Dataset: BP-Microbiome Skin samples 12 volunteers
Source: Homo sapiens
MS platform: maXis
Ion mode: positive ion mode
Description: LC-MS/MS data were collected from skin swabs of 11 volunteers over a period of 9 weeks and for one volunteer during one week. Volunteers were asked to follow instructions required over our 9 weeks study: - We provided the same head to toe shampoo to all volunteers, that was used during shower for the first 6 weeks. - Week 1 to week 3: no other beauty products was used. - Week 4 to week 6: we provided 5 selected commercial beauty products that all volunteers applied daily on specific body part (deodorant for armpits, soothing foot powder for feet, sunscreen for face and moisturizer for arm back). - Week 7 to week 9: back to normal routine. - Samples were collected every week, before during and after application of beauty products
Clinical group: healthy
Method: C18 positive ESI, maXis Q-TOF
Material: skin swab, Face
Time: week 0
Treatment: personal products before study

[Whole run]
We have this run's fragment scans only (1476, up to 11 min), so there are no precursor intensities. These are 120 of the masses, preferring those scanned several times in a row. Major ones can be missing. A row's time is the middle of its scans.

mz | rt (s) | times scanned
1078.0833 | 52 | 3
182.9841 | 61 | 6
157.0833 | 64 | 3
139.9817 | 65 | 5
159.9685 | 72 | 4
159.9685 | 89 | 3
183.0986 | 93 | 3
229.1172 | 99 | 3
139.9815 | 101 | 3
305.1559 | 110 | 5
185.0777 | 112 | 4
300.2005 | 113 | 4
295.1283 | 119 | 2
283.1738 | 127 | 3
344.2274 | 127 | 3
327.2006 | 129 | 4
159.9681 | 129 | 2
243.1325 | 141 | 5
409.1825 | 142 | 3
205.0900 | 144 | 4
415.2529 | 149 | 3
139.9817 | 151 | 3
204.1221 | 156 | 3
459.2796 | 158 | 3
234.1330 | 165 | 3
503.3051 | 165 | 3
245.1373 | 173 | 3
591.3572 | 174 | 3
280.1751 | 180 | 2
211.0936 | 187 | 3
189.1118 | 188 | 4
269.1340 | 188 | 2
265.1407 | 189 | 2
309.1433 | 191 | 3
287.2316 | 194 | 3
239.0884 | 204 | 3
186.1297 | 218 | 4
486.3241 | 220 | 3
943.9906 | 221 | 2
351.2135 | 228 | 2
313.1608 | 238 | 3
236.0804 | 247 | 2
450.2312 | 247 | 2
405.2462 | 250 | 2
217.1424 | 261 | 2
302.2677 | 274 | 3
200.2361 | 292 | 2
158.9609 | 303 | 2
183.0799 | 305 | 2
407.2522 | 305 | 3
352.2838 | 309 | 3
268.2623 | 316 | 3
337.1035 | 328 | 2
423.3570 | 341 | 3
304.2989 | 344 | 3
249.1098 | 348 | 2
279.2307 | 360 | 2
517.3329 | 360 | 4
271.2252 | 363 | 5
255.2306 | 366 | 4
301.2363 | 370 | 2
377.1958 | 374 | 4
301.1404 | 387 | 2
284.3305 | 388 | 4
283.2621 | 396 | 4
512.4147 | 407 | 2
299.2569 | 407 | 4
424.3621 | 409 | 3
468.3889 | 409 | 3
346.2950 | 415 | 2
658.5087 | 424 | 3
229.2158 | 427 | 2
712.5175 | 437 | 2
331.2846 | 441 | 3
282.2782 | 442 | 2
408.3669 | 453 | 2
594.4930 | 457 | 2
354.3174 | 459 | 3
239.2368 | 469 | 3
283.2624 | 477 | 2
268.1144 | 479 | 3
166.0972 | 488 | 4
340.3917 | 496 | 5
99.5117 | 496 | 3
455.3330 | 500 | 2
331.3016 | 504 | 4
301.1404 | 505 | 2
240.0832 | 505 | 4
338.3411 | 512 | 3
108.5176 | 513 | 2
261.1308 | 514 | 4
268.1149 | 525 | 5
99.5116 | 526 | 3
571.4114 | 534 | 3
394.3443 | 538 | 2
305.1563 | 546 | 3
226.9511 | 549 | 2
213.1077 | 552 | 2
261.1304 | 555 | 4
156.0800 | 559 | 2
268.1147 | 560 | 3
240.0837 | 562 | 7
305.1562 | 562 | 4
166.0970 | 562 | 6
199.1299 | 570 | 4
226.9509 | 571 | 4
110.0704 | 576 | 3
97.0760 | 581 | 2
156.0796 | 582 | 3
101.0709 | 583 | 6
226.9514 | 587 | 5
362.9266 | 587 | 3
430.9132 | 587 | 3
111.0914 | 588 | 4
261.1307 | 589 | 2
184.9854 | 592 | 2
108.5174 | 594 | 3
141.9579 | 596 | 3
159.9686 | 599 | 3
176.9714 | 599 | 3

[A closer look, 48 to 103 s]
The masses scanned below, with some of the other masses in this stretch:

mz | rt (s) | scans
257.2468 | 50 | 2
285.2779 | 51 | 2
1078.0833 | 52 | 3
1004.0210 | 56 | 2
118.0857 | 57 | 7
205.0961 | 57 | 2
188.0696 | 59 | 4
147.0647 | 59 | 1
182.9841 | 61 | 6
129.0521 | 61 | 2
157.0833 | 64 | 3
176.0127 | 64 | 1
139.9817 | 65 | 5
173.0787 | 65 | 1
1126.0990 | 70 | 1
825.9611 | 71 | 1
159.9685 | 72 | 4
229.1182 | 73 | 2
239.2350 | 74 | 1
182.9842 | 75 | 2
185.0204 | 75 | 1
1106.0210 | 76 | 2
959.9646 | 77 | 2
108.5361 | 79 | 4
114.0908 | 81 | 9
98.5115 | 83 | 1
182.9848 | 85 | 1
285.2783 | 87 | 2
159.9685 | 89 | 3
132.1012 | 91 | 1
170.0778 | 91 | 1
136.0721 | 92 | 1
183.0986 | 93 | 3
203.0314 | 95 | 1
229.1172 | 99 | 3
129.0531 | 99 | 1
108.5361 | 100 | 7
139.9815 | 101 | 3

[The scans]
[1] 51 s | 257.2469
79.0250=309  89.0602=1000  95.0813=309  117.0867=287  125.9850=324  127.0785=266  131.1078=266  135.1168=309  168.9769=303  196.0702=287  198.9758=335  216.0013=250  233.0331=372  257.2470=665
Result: Ion C16H33O2+, likely [M+H]+ of C16H32O2; structure open. Much of the strong signal is not assigned to this ion.

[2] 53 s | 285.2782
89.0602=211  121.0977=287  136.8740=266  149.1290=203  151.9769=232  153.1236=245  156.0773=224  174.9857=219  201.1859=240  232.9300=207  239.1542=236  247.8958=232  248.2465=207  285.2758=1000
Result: Ion formula probably C18H37O2+. A better scan would help confirm this. Much of the strong signal is not assigned to this ion.

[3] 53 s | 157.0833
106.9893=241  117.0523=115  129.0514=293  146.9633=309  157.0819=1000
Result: Ion formula probably C6H14NaO3+. This ion alone may not settle the call.

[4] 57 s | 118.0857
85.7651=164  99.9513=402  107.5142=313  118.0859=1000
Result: Ion formula probably C5H12NO2+. A better scan would help confirm this.

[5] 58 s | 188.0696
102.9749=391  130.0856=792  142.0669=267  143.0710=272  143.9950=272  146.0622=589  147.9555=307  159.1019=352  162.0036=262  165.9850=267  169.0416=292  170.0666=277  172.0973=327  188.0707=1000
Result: Ion formula probably C11H10NO2+. A better scan would help confirm this. Much of the strong signal is not assigned to this ion.

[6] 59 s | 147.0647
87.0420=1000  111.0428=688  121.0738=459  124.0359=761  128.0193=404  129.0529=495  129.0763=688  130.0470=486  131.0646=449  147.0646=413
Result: Ion C6H11O4+, likely [M+H]+ of C6H10O4; structure open. Much of the strong signal is not assigned to this ion.

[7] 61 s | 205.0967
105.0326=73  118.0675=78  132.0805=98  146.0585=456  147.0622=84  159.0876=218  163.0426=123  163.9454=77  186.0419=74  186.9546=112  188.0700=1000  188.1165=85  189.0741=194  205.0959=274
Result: Likely Tryptophan, NC(Cc1c[nH]c2ccccc12)C(=O)O (C11H12N2O2, [M+H]+). Likely class: Indoles and derivatives. A better scan would help confirm this.
Peaks: 205.0959: C11H13N2O2+ precursor | 188.0700: C11H10NO2+ (NH3 lost) | 146.0585: C9H8NO+ (C2H5NO lost) | 132.0805: C9H10N+ (*Cc1c[nH]c2ccccc12) | 105.0326: C7H5O+ (C4H8N2O lost)
Chance of each structure for C11H12N2O2 [M+H]+: Tryptophan, NC(Cc1c[nH]c2ccccc12)C(=O)O 87% | something else 13%

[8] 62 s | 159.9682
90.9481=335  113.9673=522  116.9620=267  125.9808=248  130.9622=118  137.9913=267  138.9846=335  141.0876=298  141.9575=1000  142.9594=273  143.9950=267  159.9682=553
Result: Likely inorganic or metal-containing ion. A better scan would help confirm this.

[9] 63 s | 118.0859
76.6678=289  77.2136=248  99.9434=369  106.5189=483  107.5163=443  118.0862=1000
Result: Ion formula probably C5H12NO2+. A better scan would help confirm this. Much of the strong signal is not assigned to this ion.

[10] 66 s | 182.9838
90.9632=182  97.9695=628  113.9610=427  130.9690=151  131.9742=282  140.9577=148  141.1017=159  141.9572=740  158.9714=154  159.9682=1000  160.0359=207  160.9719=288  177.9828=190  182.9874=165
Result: Likely inorganic or metal-containing ion.

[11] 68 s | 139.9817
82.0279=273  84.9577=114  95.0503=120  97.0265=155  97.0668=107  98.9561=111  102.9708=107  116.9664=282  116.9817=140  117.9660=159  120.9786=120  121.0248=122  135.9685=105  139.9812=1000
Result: Likely inorganic or metal-containing ion. A better scan would help confirm this.

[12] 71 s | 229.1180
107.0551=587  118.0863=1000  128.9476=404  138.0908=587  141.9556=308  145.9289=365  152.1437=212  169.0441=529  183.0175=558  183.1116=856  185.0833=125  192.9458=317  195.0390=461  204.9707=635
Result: Mass differences fit CH2O2 to 183.1116. Fragments with one fitting formula: 118.0863 C5H12NO2+.

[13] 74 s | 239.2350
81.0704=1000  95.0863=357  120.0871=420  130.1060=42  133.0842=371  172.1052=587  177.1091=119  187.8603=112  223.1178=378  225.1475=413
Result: No annotation.

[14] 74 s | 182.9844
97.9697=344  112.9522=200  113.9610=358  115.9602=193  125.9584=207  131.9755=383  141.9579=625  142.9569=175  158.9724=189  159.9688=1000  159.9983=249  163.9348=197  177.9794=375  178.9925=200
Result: Likely inorganic or metal-containing ion.

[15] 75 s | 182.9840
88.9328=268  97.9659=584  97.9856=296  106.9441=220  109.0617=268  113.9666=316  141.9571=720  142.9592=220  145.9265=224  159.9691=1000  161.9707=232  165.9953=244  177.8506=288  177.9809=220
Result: Likely inorganic or metal-containing ion. A better scan would help confirm this.

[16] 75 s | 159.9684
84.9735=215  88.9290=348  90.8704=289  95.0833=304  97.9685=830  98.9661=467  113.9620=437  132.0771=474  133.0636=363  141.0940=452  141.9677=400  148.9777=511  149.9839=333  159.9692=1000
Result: Ion formula probably C4H2NO4S+. A better scan would help confirm this. Much of the strong signal is not assigned to this ion.

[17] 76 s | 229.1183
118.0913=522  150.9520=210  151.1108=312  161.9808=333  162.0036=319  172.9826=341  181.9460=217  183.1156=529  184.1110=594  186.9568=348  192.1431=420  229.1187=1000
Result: The ion is C10H17N2O4+. A better scan would help confirm this.

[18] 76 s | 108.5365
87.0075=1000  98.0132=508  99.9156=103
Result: Likely inorganic or metal-containing ion. A better scan would help confirm this.

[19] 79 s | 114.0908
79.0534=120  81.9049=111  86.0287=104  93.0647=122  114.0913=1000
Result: Ion formula probably C6H12NO+.

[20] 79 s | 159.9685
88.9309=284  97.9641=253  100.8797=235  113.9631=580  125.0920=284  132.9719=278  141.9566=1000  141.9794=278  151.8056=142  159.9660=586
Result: Mass differences fit H2O to 141.9566, CH2O2 to 113.9631.

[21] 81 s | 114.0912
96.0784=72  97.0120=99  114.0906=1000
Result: The ion is C6H12NO+. A better scan would help confirm this.

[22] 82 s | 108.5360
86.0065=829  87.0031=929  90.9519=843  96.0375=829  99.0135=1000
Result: Likely inorganic or metal-containing ion. A better scan would help confirm this.

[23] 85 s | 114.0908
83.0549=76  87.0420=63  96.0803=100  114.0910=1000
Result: Ion C6H12NO+, likely [M+H]+ of C6H11NO; structure open.

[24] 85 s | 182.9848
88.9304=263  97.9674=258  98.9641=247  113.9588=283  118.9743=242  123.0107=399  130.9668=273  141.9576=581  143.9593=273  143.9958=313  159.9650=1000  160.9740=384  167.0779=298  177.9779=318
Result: Likely inorganic or metal-containing ion. A better scan would help confirm this.

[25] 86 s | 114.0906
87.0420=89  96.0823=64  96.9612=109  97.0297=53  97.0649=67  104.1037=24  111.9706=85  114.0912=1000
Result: Ion formula probably C6H12NO+. A better scan would help confirm this.

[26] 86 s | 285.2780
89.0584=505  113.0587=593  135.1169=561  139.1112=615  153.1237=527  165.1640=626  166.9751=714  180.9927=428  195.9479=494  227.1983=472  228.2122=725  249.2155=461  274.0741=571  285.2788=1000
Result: Ion formula probably C18H37O2+. A better scan would help confirm this. Much of the strong signal is not assigned to this ion.

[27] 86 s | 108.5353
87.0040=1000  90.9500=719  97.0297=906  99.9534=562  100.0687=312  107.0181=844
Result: Likely inorganic or metal-containing ion. A better scan would help confirm this.

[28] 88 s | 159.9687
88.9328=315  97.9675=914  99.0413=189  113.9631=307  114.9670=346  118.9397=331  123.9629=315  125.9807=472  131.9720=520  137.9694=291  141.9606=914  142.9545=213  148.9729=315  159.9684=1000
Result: Likely inorganic or metal-containing ion.

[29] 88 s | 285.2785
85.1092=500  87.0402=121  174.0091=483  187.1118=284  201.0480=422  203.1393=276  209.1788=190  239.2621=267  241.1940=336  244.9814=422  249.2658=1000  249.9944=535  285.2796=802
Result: Ion formula probably C18H37O2+. A better scan would help confirm this. Much of the strong signal is not assigned to this ion.

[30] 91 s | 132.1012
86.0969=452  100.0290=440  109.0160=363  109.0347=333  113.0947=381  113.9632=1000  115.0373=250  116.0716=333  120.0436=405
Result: Ion formula probably C6H14NO2+. Much of the strong signal is not assigned to this ion.

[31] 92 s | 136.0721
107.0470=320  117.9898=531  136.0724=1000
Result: Ion formula probably C6H11NNaO+. This ion alone may not settle the call.

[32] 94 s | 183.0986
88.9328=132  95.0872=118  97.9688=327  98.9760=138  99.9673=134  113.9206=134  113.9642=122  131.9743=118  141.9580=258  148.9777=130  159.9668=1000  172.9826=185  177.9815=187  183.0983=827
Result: Likely inorganic or metal-containing ion. A better scan would help confirm this.

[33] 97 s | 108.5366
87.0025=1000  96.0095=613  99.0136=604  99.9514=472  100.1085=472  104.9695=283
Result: Likely inorganic or metal-containing ion. A better scan would help confirm this.

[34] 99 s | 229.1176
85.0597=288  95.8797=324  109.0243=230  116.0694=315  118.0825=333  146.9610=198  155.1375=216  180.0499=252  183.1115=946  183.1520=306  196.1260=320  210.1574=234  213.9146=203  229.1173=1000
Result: The ion is C10H17N2O4+. A better scan would help confirm this.

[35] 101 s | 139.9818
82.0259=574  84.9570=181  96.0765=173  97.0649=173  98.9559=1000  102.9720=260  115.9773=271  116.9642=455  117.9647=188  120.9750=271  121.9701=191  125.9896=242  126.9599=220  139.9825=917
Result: Likely inorganic or metal-containing ion. A better scan would help confirm this.

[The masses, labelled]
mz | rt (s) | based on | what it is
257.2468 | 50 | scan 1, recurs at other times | probably C16H32O2 [M+H]+ (the spectrum may be mixed) (perhaps background, or a peak's tail)
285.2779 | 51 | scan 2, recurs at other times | tentatively C18H37O2+ (the spectrum may be mixed) (perhaps background, or a peak's tail)
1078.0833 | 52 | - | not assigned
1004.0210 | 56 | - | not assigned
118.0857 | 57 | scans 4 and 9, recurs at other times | tentatively C5H12NO2+ (perhaps background, or a peak's tail)
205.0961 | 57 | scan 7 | likely Tryptophan, C11H12N2O2 [M+H]+
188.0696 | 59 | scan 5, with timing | probably [M+H-NH3]+ of the molecule that gives 205.0961 (likely Tryptophan)
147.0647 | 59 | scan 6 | probably C6H10O4 [M+H]+ (the spectrum may be mixed)
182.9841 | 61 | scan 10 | probably an inorganic or metal-containing ion
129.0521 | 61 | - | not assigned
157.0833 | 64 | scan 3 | tentatively C6H14NaO3+
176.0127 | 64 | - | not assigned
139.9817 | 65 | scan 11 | probably an inorganic or metal-containing ion
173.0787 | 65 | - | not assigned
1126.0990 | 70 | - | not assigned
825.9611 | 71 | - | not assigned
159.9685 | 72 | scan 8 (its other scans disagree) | probably an inorganic or metal-containing ion
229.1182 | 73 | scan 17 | probably C10H17N2O4+
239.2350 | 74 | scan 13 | not assigned
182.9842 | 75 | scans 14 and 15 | probably an inorganic or metal-containing ion
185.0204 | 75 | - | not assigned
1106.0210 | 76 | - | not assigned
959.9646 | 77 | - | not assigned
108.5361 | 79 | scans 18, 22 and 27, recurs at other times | probably an inorganic or metal-containing ion (perhaps background, or a peak's tail)
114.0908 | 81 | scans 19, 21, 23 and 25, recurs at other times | probably C6H11NO [M+H]+ (perhaps background, or a peak's tail)
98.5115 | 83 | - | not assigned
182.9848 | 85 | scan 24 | probably an inorganic or metal-containing ion
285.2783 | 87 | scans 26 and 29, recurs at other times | tentatively C18H37O2+ (the spectrum may be mixed) (perhaps background, or a peak's tail)
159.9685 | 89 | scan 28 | probably an inorganic or metal-containing ion
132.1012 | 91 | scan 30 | tentatively C6H14NO2+ (the spectrum may be mixed)
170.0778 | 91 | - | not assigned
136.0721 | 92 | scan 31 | tentatively C6H11NNaO+
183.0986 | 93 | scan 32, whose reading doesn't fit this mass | not assigned
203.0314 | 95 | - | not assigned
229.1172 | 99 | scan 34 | probably C10H17N2O4+
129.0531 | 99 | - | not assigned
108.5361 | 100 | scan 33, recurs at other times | probably an inorganic or metal-containing ion (perhaps background, or a peak's tail)
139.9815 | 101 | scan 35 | probably an inorganic or metal-containing ion

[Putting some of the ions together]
- At 57 s, 2 masses probably come from one molecule, likely Tryptophan (C11H12N2O2): 205.0961 [M+H]+ and 188.0696 [M+H-NH3]+.